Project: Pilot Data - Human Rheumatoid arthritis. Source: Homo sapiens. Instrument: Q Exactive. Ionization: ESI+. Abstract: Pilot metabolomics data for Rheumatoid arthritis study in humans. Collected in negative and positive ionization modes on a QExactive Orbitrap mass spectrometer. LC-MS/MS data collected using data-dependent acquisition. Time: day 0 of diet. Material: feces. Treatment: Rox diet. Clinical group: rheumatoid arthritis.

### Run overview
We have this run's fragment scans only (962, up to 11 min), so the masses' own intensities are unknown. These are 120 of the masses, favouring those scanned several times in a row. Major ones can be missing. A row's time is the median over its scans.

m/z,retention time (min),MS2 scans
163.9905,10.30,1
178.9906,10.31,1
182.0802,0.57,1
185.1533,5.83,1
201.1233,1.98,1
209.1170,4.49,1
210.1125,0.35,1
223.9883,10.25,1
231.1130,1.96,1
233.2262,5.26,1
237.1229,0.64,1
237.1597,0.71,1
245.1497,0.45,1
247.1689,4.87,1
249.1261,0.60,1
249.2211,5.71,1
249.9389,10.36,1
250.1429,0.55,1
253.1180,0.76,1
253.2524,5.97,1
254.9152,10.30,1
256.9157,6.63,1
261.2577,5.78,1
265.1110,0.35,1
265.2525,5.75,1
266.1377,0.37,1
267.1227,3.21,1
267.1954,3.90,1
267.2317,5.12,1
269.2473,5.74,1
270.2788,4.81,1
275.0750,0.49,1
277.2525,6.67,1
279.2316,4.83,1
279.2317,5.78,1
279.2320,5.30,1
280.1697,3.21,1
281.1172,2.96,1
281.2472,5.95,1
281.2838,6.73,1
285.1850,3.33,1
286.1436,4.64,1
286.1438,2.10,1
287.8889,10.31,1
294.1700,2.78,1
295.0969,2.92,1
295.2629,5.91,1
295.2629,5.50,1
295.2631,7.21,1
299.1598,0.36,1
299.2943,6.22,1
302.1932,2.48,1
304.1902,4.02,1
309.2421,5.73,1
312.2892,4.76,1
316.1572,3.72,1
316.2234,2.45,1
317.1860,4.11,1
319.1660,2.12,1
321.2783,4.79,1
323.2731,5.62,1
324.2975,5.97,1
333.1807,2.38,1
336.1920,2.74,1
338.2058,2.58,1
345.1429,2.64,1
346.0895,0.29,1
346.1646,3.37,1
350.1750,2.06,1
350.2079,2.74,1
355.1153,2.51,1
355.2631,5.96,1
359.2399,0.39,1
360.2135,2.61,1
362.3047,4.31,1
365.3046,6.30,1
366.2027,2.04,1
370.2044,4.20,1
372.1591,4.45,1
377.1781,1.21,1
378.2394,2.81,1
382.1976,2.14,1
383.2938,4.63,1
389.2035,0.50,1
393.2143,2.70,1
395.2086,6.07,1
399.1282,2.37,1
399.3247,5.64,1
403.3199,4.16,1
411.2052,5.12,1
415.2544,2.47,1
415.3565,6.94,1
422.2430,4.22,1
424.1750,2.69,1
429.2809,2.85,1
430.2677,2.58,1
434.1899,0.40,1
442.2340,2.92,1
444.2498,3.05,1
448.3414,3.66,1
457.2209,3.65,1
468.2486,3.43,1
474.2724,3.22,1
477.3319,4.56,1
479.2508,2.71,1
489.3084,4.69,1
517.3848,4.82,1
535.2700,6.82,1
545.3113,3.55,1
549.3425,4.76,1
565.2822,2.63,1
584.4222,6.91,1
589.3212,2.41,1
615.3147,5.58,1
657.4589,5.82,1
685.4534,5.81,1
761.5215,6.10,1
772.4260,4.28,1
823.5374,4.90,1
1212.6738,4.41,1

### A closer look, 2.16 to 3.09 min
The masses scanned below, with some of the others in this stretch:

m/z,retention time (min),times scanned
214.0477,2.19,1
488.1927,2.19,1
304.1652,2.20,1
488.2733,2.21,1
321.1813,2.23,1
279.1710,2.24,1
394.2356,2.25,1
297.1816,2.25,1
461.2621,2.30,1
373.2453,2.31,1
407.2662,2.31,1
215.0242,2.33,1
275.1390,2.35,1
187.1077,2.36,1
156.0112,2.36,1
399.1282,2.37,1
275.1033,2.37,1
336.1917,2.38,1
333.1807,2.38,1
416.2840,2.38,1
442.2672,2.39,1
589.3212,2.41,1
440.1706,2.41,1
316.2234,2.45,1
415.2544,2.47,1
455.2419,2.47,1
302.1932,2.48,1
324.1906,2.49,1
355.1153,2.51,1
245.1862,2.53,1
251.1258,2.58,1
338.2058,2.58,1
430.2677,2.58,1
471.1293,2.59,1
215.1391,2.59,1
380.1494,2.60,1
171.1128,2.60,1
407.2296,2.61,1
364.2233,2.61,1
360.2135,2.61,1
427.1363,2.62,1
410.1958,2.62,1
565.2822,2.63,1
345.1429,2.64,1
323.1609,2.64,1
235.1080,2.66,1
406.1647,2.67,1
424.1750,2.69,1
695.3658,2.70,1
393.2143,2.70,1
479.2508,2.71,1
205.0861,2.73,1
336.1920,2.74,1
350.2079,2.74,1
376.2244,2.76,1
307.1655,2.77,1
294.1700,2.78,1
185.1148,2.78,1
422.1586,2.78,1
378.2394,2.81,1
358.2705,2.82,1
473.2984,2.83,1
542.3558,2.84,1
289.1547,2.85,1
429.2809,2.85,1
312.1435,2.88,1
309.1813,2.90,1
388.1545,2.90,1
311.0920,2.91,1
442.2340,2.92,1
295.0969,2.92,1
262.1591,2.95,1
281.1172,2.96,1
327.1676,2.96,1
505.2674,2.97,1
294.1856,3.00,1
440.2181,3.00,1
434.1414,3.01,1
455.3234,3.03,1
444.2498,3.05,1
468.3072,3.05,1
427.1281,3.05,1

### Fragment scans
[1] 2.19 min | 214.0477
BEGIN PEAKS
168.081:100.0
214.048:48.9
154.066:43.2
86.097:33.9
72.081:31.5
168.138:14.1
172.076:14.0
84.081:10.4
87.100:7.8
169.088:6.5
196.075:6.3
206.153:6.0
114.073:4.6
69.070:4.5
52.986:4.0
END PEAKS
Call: By mass alone: 72.081 C4H10N+.

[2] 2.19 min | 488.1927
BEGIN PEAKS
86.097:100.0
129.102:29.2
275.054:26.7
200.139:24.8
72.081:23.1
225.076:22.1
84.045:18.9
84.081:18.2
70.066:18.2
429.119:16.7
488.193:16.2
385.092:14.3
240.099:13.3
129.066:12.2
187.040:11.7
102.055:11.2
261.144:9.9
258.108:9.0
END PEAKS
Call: Tentative formulas, best first: C26H26N5O5+ 0.19. Losses from the precursor: C3H9N to 429.119. By mass alone: 129.102 C6H13N2O+, 129.066 C5H9N2O2+, 102.055 C4H8NO2+, 86.097 C5H12N+, 84.081 C5H10N+, 84.045 C4H6NO+, 72.081 C4H10N+, 70.066 C4H8N+. Commonly read as 86.097 (leucine or isoleucine immonium), 84.081 (lysine or pipecolate immonium), 84.045 (glutamate or glutamine fragment), though other structures fit.

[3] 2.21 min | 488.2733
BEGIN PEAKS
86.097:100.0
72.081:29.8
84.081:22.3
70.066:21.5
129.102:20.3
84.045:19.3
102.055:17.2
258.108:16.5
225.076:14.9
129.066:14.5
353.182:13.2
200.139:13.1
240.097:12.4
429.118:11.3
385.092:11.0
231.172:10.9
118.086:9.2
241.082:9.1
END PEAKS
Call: Best ion formula, uncertain: C21H38N5O8+. (p = 0.66).
Peak formulas, by exact mass:
- 70.066 C4H8N+
- 72.081 C4H10N+
- 84.045 C4H6NO+
- 84.081 C5H10N+
- 86.097 C5H12N+
- 102.055 C4H8NO2+
- 118.086 C5H12NO2+
- 129.066 C5H9N2O2+
- 129.102 C6H13N2O+
- 200.139 C9H18N3O2+
- 240.097 C10H14N3O4+
- 241.082 C10H13N2O5+
- 258.108 C10H16N3O5+
- 353.182 C16H25N4O5+

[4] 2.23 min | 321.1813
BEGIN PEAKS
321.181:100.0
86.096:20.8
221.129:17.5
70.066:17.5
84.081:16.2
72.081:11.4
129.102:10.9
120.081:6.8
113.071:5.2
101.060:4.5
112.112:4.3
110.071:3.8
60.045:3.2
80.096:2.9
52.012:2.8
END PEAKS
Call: Tentative formulas, best first: C17H25N2O4+ 0.43. By mass alone: 129.102 C6H13N2O+, 120.081 C8H10N+, 113.071 C5H9N2O+, 112.112 C7H14N+, 110.071 C5H8N3+, 101.060 C5H9O2+, 86.096 C5H12N+, 84.081 C5H10N+, 72.081 C4H10N+, 70.066 C4H8N+, 60.045 C2H6NO+. Commonly read as 120.081 (phenylalanine immonium), 110.071 (histidine immonium), 86.096 (leucine or isoleucine immonium), though other structures fit.

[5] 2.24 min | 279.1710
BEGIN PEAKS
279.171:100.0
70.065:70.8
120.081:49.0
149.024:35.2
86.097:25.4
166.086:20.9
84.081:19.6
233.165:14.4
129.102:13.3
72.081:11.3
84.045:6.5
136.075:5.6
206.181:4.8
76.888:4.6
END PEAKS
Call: Likely formula C15H22N2O3 ([M+H]+, ion C15H23N2O3+). (p = 0.94). Class: Carboxylic acids and derivatives.
Possible structures for C15H22N2O3 [M+H]+ (probability):
- H-Leu-Phe-OH, CC(C)CC(N)C(=O)NC(Cc1ccccc1)C(=O)O 21%
- H-Ile-Phe, CCC(C)C(N)C(=O)NC(Cc1ccccc1)C(=O)O 7%
- something else 72%
Peak formulas, by exact mass:
- 70.065 C4H8N+
- 72.081 C4H10N+
- 84.045 C4H6NO+
- 84.081 C5H10N+
- 86.097 C5H12N+
- 120.081 C8H10N+
- 129.102 C6H13N2O+
- 136.075 C8H10NO+
- 149.024 C8H5O3+
- 166.086 C9H12NO2+
- 233.165 C14H21N2O+ (CH2O2 lost)
- 279.171 precursor

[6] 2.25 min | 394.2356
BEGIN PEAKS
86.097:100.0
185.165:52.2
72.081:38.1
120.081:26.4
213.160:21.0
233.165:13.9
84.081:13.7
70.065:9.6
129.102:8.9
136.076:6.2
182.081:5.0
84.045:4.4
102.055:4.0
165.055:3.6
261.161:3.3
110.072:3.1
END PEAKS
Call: By mass alone: 136.076 C8H10NO+, 129.102 C6H13N2O+, 120.081 C8H10N+, 86.097 C5H12N+, 84.081 C5H10N+, 72.081 C4H10N+, 70.065 C4H8N+. Commonly read as 120.081 (phenylalanine immonium), 86.097 (leucine or isoleucine immonium), though other structures fit.

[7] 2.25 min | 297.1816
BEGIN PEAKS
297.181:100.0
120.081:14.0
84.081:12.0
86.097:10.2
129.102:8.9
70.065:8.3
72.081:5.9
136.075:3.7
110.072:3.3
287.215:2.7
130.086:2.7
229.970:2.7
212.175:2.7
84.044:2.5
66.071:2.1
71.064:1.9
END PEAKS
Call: Best ion formula, uncertain: C15H25N2O4+. (p = 0.54).
Peak formulas, by exact mass:
- 70.065 C4H8N+
- 72.081 C4H10N+
- 84.044 C4H6NO+
- 84.081 C5H10N+
- 86.097 C5H12N+
- 120.081 C8H10N+
- 129.102 C6H13N2O+
- 130.086 C6H12NO2+
- 136.075 C8H10NO+
- 297.181 precursor

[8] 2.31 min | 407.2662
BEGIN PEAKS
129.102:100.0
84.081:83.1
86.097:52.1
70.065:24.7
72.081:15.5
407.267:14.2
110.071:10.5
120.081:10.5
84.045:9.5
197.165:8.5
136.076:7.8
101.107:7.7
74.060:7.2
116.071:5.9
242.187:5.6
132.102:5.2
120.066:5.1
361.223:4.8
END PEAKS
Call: Likely formula C21H34N4O4 ([M+H]+, ion C21H35N4O4+). (p = 0.98). Class: Polypeptides.
Possible structures for C21H34N4O4 [M+H]+ (probability):
- Lys-Leu-Phe, CC(C)CC(NC(=O)C(N)CCCCN)C(=O)NC(Cc1ccccc1)C(=O)O 17%
- Lys-Ile-Phe, CCC(C)C(NC(=O)C(N)CCCCN)C(=O)NC(Cc1ccccc1)C(=O)O 12%
- Leu-Lys-Phe, CC(C)CC(N)C(=O)NC(CCCCN)C(=O)NC(Cc1ccccc1)C(=O)O 5%
- something else 66%
Peak formulas, by exact mass:
- 70.065 C4H8N+
- 72.081 C4H10N+
- 74.060 C3H8NO+
- 84.045 C4H6NO+
- 84.081 C5H10N+
- 86.097 C5H12N+
- 101.107 C5H13N2+
- 110.071 C5H8N3+
- 116.071 C5H10NO2+
- 120.066 C4H10NO3+
- 120.081 C8H10N+
- 129.102 C6H13N2O+
- 132.102 C6H14NO2+
- 136.076 C8H10NO+
- 197.165 C11H21N2O+
- 361.223 C19H29N4O3+ (C2H6O lost)
- 407.267 precursor

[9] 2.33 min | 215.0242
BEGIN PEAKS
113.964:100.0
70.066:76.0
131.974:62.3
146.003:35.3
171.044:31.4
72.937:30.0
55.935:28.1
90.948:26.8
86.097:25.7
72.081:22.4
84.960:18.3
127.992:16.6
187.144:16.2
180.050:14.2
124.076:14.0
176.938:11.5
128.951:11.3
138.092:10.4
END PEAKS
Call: Reads as iron adduct ion (FeC7H13NO3+). (p = 0.92)

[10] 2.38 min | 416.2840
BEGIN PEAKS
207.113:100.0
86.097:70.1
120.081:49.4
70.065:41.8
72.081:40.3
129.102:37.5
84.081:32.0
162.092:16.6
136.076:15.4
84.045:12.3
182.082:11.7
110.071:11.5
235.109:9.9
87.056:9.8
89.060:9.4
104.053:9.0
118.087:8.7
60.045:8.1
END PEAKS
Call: Best ion formula, uncertain: C18H42NO9+. This scan alone may not settle the call. (p = 0.73).
Peak formulas, by exact mass:
- 89.060 C4H9O2+
- 162.092 C10H12NO+
- 182.082 C9H12NO3+

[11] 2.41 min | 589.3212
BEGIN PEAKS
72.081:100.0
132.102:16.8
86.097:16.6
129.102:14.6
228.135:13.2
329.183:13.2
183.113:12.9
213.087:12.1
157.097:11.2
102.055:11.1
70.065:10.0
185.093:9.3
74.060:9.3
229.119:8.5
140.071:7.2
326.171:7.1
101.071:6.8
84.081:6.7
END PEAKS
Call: By mass alone: 157.097 C7H13N2O2+, 132.102 C6H14NO2+, 129.102 C6H13N2O+, 102.055 C4H8NO2+, 101.071 C4H9N2O+, 86.097 C5H12N+, 84.081 C5H10N+, 74.060 C3H8NO+, 72.081 C4H10N+, 70.065 C4H8N+. Commonly read as 86.097 (leucine or isoleucine immonium), though other structures fit.

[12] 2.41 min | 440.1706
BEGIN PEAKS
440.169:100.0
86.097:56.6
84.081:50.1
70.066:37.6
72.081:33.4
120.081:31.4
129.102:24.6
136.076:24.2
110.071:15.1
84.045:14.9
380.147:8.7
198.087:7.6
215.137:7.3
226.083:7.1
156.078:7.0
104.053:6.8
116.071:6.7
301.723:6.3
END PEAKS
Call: By mass alone: 136.076 C8H10NO+, 129.102 C6H13N2O+, 120.081 C8H10N+, 116.071 C5H10NO2+, 110.071 C5H8N3+, 86.097 C5H12N+, 84.081 C5H10N+, 84.045 C4H6NO+, 72.081 C4H10N+, 70.066 C4H8N+. Commonly read as 136.076 (tyrosine immonium), 120.081 (phenylalanine immonium), 110.071 (histidine immonium), though other structures fit.

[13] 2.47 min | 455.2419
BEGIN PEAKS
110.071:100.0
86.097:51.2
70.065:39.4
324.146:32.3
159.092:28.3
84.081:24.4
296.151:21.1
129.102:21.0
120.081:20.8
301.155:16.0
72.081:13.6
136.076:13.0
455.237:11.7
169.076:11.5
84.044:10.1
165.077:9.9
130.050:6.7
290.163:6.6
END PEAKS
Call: Likely formula C23H30N6O4 ([M+H]+, ion C23H31N6O4+). (p = 0.96).
Possible structures for C23H30N6O4 [M+H]+ (probability):
- CCC(C)C(NC(=O)C(Cc1c[nH]c2ccccc12)NC(=O)C(N)Cc1cnc[nH]1)C(=O)O 11%
- CC(C)CC(NC(=O)C(Cc1c[nH]c2ccccc12)NC(=O)C(N)Cc1cnc[nH]1)C(=O)O 7%
- something else 82%
Peak formulas, by exact mass:
- 70.065 C4H8N+
- 72.081 C4H10N+
- 84.044 C4H6NO+
- 84.081 C5H10N+
- 86.097 C5H12N+
- 110.071 C5H8N3+
- 120.081 C8H10N+
- 129.102 C6H13N2O+
- 130.050 C5H8NO3+
- 136.076 C8H10NO+
- 159.092 C10H11N2+
- 165.077 C7H9N4O+
- 169.076 C11H9N2+
- 296.151 C16H18N5O+
- 301.155 C17H21N2O3+
- 324.146 C17H18N5O2+
- 455.237 precursor

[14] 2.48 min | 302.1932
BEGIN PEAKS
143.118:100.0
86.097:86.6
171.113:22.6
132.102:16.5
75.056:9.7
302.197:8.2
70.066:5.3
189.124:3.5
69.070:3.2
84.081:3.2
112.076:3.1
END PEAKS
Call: By mass alone: 143.118 C7H15N2O+, 132.102 C6H14NO2+, 86.097 C5H12N+, 75.056 C2H7N2O+, 70.066 C4H8N+. Commonly read as 86.097 (leucine or isoleucine immonium), though other structures fit.

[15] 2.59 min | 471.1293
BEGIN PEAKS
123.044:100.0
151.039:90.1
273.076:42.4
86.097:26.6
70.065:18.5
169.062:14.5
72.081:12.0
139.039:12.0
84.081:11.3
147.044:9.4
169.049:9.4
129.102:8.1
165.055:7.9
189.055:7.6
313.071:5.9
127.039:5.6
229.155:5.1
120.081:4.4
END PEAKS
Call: Tentative formulas, best first: C16H29N2O10P2+ 0.25; C25H19N4O6+ 0.19. By mass alone: 139.039 C7H7O3+, 129.102 C6H13N2O+, 127.039 C6H7O3+, 123.044 C7H7O2+, 86.097 C5H12N+, 84.081 C5H10N+, 72.081 C4H10N+, 70.065 C4H8N+. Commonly read as 86.097 (leucine or isoleucine immonium), 70.065 (proline immonium), though other structures fit.

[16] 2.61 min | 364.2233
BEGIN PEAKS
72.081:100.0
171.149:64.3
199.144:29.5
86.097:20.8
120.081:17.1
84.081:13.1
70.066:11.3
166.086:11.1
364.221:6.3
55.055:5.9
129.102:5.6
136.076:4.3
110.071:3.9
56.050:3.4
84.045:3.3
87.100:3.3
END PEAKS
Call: [M+H]+ of C19H29N3O4; probably Val-Val-Phe, CC(C)C(N)C(=O)NC(C(=O)NC(Cc1ccccc1)C(=O)O)C(C)C or a near isomer. (p = 0.75). Class: Polypeptides.
Peak formulas, by exact mass:
- 55.055 C4H7+
- 70.066 C4H8N+
- 72.081 C4H10N+
- 84.081 C5H10N+
- 86.097 C5H12N+
- 120.081 C8H10N+
- 129.102 C6H13N2O+
- 136.076 C8H10NO+
- 166.086 C9H12NO2+
- 171.149 C9H19N2O+
- 199.144 C10H19N2O2+
- 364.221 precursor

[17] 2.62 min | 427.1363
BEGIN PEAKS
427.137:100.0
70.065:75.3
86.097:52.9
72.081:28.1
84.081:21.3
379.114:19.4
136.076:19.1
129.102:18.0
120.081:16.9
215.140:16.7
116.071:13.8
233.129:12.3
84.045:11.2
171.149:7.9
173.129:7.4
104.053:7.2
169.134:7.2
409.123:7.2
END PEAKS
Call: Tentative formulas, best first: C19H19N6O6+ 0.12. By mass alone: 173.129 C8H17N2O2+, 171.149 C9H19N2O+, 169.134 C9H17N2O+, 136.076 C8H10NO+, 129.102 C6H13N2O+, 120.081 C8H10N+, 116.071 C5H10NO2+, 86.097 C5H12N+, 84.081 C5H10N+, 84.045 C4H6NO+, 72.081 C4H10N+, 70.065 C4H8N+. Commonly read as 136.076 (tyrosine immonium), 120.081 (phenylalanine immonium), 86.097 (leucine or isoleucine immonium), though other structures fit.

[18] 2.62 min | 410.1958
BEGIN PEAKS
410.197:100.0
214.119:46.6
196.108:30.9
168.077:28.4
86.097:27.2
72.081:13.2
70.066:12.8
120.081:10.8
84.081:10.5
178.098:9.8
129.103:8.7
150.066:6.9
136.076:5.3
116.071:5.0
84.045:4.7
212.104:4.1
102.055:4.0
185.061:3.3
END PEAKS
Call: Best ion formula, uncertain: C16H32N3O7S+. This ion alone may not settle the call. (p = 0.59).
Peak formulas, by exact mass:
- 70.066 C4H8N+
- 72.081 C4H10N+
- 84.045 C4H6NO+
- 84.081 C5H10N+
- 86.097 C5H12N+
- 102.055 C4H8NO2+
- 116.071 C5H10NO2+
- 120.081 C8H10N+
- 129.103 C6H13N2O+
- 136.076 C8H10NO+
- 150.066 C7H8N3O+
- 168.077 C7H10N3O2+
- 178.098 C9H12N3O+
- 196.108 C9H14N3O2+
- 212.104 C9H14N3O3+
- 214.119 C9H16N3O3+
- 410.197 precursor

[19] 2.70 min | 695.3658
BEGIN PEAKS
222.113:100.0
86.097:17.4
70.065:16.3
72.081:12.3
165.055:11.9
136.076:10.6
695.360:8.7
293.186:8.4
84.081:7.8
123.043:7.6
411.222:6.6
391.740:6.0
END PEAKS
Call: [M+H]+ of C37H50N4O9; a weak lead is NCCCN(CCCCN(CCCNC(=O)CCc1ccc(O)c(O)c1)C(=O)CCc1ccc(O)c(O)c1)C(=O)CCc1ccc(O)c(O)c1 or something close to it. (p = 0.52).
Possible structures for C37H50N4O9 [M+H]+ (probability):
- NCCCN(CCCCN(CCCNC(=O)CCc1ccc(O)c(O)c1)C(=O)CCc1ccc(O)c(O)c1)C(=O)CCc1ccc(O)c(O)c1 21%
- O=C(CCc1ccc(O)c(O)c1)NCCCNCCCCN(CCCNC(=O)CCc1ccc(O)c(O)c1)C(=O)CCc1ccc(O)c(O)c1 (in silico) 12%
- NCCCNCCCCNCCC(C(=O)CCc1ccc(O)c(O)c1)N(C(=O)CCc1ccc(O)c(O)c1)C(=O)CCc1ccc(O)c(O)c1 4%
- something else 63%
Peak formulas, by exact mass:
- 70.065 C4H8N+
- 72.081 C4H10N+
- 84.081 C5H10N+
- 86.097 C5H12N+
- 123.043 C7H7O2+
- 136.076 C8H10NO+
- 165.055 C9H9O3+
- 222.113 C12H16NO3+
- 293.186 C16H25N2O3+
- 411.222 C19H31N4O6+
- 695.360 precursor

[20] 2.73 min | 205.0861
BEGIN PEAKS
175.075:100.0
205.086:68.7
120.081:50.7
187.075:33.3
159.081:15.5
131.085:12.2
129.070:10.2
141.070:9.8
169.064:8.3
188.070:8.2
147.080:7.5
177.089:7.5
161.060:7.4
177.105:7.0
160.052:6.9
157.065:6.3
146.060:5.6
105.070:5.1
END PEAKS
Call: Losses from the precursor: H2O to 187.075, CH2O to 175.075, CH2O2 to 159.081, C2H2O3 to 131.085. By mass alone: 141.070 C11H9+, 131.085 C10H11+, 129.070 C10H9+, 105.070 C8H9+.

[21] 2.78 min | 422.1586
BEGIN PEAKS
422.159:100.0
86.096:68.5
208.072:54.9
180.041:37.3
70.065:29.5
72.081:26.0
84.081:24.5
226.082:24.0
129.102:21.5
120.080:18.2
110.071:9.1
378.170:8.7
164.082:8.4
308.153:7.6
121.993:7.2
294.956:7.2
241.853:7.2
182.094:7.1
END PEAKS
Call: Tentative formulas, best first: C16H28N3O8S+ 0.32. Losses from the precursor: CO2 to 378.170. By mass alone: 129.102 C6H13N2O+, 120.080 C8H10N+, 110.071 C5H8N3+, 86.096 C5H12N+, 84.081 C5H10N+, 72.081 C4H10N+, 70.065 C4H8N+. Commonly read as 120.080 (phenylalanine immonium), 86.096 (leucine or isoleucine immonium), 84.081 (lysine or pipecolate immonium), though other structures fit.

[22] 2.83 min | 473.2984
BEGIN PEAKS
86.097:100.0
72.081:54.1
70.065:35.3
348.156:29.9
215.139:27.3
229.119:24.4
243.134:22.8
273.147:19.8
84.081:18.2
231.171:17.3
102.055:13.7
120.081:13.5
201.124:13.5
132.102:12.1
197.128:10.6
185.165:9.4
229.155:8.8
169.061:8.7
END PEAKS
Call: Likely formula C22H40N4O7 ([M+H]+, ion C22H41N4O7+). (p = 0.70).
Peak formulas, by exact mass:
- 70.065 C4H8N+
- 72.081 C4H10N+
- 84.081 C5H10N+
- 86.097 C5H12N+
- 102.055 C4H8NO2+
- 120.081 C8H10N+
- 132.102 C6H14NO2+
- 169.061 C7H9N2O3+
- 185.165 C10H21N2O+
- 197.128 C10H17N2O2+
- 201.124 C9H17N2O3+
- 215.139 C10H19N2O3+
- 229.119 C10H17N2O4+
- 229.155 C11H21N2O3+
- 231.171 C11H23N2O3+
- 243.134 C11H19N2O4+

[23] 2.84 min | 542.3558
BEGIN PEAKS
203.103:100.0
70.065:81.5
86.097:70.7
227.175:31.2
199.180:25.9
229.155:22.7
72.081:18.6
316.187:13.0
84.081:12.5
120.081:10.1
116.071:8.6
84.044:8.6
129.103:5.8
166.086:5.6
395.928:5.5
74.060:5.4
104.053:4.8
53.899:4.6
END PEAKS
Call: By mass alone: 120.081 C8H10N+, 116.071 C5H10NO2+, 86.097 C5H12N+, 84.081 C5H10N+, 84.044 C4H6NO+, 74.060 C3H8NO+, 72.081 C4H10N+, 70.065 C4H8N+. Commonly read as 86.097 (leucine or isoleucine immonium), 70.065 (proline immonium), though other structures fit.

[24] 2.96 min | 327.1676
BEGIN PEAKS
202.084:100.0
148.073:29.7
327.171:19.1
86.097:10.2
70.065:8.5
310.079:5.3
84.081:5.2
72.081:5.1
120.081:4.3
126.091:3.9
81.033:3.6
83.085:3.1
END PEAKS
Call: Best ion formula, uncertain: C17H24N2NaO3+. (p = 0.69).
Peak formulas, by exact mass:
- 70.065 C4H8N+
- 72.081 C4H10N+
- 84.081 C5H10N+
- 86.097 C5H12N+
- 120.081 C8H10N+
- 148.073 C7H11NNaO+
- 202.084 C10H13NNaO2+
- 327.171 precursor

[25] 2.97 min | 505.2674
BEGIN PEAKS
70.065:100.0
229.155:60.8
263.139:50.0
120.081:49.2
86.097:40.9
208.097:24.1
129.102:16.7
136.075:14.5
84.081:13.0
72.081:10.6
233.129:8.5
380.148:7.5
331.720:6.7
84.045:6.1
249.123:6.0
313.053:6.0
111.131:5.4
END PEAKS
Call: Likely formula C25H36N4O7 ([M+H]+, ion C25H37N4O7+). (p = 0.77).
Peak formulas, by exact mass:
- 70.065 C4H8N+
- 72.081 C4H10N+
- 84.045 C4H6NO+
- 84.081 C5H10N+
- 86.097 C5H12N+
- 120.081 C8H10N+
- 129.102 C6H13N2O+
- 136.075 C8H10NO+
- 208.097 C11H14NO3+
- 229.155 C11H21N2O3+
- 233.129 C13H17N2O2+
- 249.123 C13H17N2O3+
- 263.139 C14H19N2O3+

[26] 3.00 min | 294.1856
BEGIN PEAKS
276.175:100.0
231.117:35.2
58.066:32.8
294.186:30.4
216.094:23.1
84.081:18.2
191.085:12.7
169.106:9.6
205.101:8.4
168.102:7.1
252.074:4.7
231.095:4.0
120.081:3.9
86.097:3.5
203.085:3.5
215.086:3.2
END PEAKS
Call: [M+H]+ of C20H23NO, probably E-10-Hydroxyamitriptyline, CN(C)CCC=C1c2ccccc2CC(O)c2ccccc21. (p = 0.71).
Possible structures for C20H23NO [M+H]+ (probability):
- E-10-Hydroxyamitriptyline, CN(C)CCC=C1c2ccccc2CC(O)c2ccccc21 71%
- CN(C)CCCC1(O)c2ccccc2C=Cc2ccccc21 5%
- something else 24%
Peak formulas, by exact mass:
- 58.066 C3H8N+ dimethyliminium
- 84.081 C5H10N+
- 191.085 C15H11+
- 205.101 C16H13+ (C4H11NO lost)
- 216.094 C17H12+•
- 231.117 C18H15+
- 276.175 C20H22N+ (H2O lost)
- 294.186 precursor

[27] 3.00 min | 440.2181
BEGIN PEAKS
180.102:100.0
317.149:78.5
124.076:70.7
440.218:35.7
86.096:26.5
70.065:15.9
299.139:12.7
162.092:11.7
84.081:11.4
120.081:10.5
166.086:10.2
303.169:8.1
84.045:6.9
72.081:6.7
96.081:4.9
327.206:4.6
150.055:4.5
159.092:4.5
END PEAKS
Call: Tentative formulas, best first: C24H30N3O5+ 0.77. The first would be C24H29N3O5 as [M+H]+. Assuming C24H30N3O5+: assigned product ions: 327.206 C20H27N2O2+, 317.149 C17H21N2O4+, 299.139 C17H19N2O3+, 180.102 C10H14NO2+, 166.086 C9H12NO2+, 162.092 C10H12NO+, 159.092 C10H11N2+, 150.055 C8H8NO2+, 124.076 C7H10NO+, 120.081 C8H10N+, 96.081 C6H10N+, 86.096 C5H12N+, 84.081 C5H10N+, 84.045 C4H6NO+, 72.081 C4H10N+, 70.065 C4H8N+.

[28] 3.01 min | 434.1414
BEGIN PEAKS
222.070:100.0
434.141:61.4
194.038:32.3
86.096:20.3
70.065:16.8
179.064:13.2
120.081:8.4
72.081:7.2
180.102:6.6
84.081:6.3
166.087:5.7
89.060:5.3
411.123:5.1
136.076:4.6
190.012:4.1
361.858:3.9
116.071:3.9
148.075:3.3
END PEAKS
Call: Tentative formulas, best first: C17H28N3O6S2+ 0.19. By mass alone: 166.087 C9H12NO2+, 120.081 C8H10N+, 89.060 C4H9O2+, 86.096 C5H12N+, 84.081 C5H10N+, 72.081 C4H10N+, 70.065 C4H8N+. Commonly read as 86.096 (leucine or isoleucine immonium), 70.065 (proline immonium), though other structures fit.

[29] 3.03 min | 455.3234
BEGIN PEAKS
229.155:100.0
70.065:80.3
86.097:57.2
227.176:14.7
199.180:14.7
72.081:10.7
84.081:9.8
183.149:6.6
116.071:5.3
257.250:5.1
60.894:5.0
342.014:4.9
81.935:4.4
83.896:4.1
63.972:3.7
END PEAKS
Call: Likely formula C23H42N4O5 ([M+H]+, ion C23H43N4O5+). (p = 0.99). Class: Polypeptides.
Peak formulas, by exact mass:
- 70.065 C4H8N+
- 72.081 C4H10N+
- 84.081 C5H10N+
- 86.097 C5H12N+
- 116.071 C5H10NO2+
- 183.149 C10H19N2O+
- 199.180 C11H23N2O+
- 227.176 C12H23N2O2+
- 229.155 C11H21N2O3+

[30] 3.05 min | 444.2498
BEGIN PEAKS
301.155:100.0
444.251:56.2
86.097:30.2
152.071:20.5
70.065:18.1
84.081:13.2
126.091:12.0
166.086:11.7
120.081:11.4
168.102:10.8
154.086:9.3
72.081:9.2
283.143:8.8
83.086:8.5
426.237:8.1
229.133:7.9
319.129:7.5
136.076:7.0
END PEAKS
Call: Best ion formula, uncertain: C24H34N3O5+. (p = 0.82).
Peak formulas, by exact mass:
- 70.065 C4H8N+
- 72.081 C4H10N+
- 83.086 C6H11+
- 84.081 C5H10N+
- 86.097 C5H12N+
- 120.081 C8H10N+
- 126.091 C7H12NO+
- 136.076 C8H10NO+
- 152.071 C8H10NO2+
- 154.086 C8H12NO2+
- 166.086 C9H12NO2+
- 168.102 C9H14NO2+
- 229.133 C14H17N2O+
- 283.143 C17H19N2O2+
- 301.155 C17H21N2O3+
- 319.129 C16H19N2O5+
- 444.251 precursor

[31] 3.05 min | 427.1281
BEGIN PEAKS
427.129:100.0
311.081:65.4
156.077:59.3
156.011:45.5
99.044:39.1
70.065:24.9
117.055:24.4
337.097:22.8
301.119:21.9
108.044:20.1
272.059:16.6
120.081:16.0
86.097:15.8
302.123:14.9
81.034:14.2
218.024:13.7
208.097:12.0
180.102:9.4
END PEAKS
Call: Likely formula C17H22N4O7S ([M+H]+, ion C17H23N4O7S+). (p = 0.92). Class: Benzene and substituted derivatives.
Possible structures for C17H22N4O7S [M+H]+ (probability):
- COc1cc(NS(=O)(=O)c2ccc(NC3CC(O)C(CO)O3)cc2)nc(OC)n1 (in silico) 12%
- something else 88%
Peak formulas, by exact mass:
- 70.065 C4H8N+
- 81.034 C5H5O+
- 86.097 C5H12N+
- 99.044 C5H7O2+
- 108.044 C6H6NO+
- 117.055 C5H9O3+
- 120.081 C8H10N+
- 156.011 C6H6NO2S+
- 156.077 C6H10N3O2+
- 180.102 C10H14NO2+
- 208.097 C11H14NO3+
- 272.059 C11H14NO5S+
- 302.123 C13H20NO7+
- 311.081 C12H15N4O4S+
- 337.097 C14H17N4O4S+ (C3H6O3 lost)
- 427.129 precursor

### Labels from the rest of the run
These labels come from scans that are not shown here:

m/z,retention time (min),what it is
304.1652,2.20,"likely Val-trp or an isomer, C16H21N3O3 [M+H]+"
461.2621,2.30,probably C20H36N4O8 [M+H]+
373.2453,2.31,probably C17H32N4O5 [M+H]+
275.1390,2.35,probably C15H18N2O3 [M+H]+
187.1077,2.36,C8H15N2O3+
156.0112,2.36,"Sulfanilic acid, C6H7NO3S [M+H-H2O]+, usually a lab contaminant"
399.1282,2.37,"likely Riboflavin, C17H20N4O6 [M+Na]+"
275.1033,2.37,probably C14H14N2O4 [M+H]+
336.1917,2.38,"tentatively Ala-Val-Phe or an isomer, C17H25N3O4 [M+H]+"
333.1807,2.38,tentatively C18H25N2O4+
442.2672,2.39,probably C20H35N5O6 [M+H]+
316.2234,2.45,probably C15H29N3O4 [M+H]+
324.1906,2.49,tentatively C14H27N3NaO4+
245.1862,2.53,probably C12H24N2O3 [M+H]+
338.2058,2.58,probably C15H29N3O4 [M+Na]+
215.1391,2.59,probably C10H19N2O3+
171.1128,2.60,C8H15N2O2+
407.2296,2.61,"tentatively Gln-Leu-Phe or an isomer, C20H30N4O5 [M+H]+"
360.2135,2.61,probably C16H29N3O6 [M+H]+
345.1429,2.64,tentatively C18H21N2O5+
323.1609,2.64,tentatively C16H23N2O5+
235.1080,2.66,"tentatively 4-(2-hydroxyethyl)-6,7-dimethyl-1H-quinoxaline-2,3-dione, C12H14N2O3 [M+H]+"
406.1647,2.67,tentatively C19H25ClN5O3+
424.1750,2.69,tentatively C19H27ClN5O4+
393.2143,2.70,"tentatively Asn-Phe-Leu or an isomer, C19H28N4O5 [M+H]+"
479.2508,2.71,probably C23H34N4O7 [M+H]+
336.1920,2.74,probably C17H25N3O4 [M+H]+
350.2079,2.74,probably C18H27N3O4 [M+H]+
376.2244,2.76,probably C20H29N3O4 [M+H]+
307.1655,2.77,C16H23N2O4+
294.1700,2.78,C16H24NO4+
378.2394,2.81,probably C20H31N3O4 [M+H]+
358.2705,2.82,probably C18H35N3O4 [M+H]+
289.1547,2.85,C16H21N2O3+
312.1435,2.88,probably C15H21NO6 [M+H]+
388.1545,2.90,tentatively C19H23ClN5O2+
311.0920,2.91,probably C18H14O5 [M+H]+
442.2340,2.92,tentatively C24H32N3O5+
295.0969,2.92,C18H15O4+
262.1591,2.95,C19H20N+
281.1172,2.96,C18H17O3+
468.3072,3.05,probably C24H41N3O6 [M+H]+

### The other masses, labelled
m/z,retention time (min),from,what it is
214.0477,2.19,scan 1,unlabelled
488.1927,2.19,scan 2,unlabelled
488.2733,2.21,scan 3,tentatively C21H38N5O8+
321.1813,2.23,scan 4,unlabelled
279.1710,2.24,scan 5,probably C15H22N2O3 [M+H]+
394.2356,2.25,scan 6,unlabelled
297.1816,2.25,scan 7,tentatively C15H25N2O4+
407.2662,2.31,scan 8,probably C21H34N4O4 [M+H]+
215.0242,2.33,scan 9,probably an iron adduct ion
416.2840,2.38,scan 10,tentatively C18H42NO9+
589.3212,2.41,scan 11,unlabelled
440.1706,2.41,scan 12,unlabelled
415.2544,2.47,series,"likely a PEG-type polymer or detergent, in a series 44.026 Da apart in neutral mass"
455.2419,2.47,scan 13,probably C23H30N6O4 [M+H]+
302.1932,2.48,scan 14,unlabelled
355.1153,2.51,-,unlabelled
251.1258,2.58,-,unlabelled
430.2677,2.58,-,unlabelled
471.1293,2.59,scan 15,unlabelled
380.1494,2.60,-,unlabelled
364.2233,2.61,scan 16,"likely Val-Val-Phe or an isomer, C19H29N3O4 [M+H]+"
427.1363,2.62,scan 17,unlabelled
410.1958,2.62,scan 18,tentatively C16H32N3O7S+
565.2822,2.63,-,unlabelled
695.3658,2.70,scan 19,"tentatively NCCCN(CCCCN(CCCNC(=O)CCc1ccc(O)c(O)c1)C(=O)CCc1ccc(O)c(O)c1)C(=O)CCc1ccc(O)c(O)c1 or an isomer, C37H50N4O9 [M+H]+"
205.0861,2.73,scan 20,unlabelled
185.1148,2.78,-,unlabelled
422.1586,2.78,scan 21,unlabelled
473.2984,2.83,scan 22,probably C22H40N4O7 [M+H]+
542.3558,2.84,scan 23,unlabelled
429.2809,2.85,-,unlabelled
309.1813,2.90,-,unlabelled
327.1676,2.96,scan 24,tentatively C17H24N2NaO3+
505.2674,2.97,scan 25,probably C25H36N4O7 [M+H]+
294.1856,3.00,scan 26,"likely E-10-Hydroxyamitriptyline, C20H23NO [M+H]+"
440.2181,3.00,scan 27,unlabelled
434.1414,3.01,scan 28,unlabelled
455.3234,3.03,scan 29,probably C23H42N4O5 [M+H]+
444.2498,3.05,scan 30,tentatively C24H34N3O5+
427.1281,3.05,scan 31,probably C17H22N4O7S [M+H]+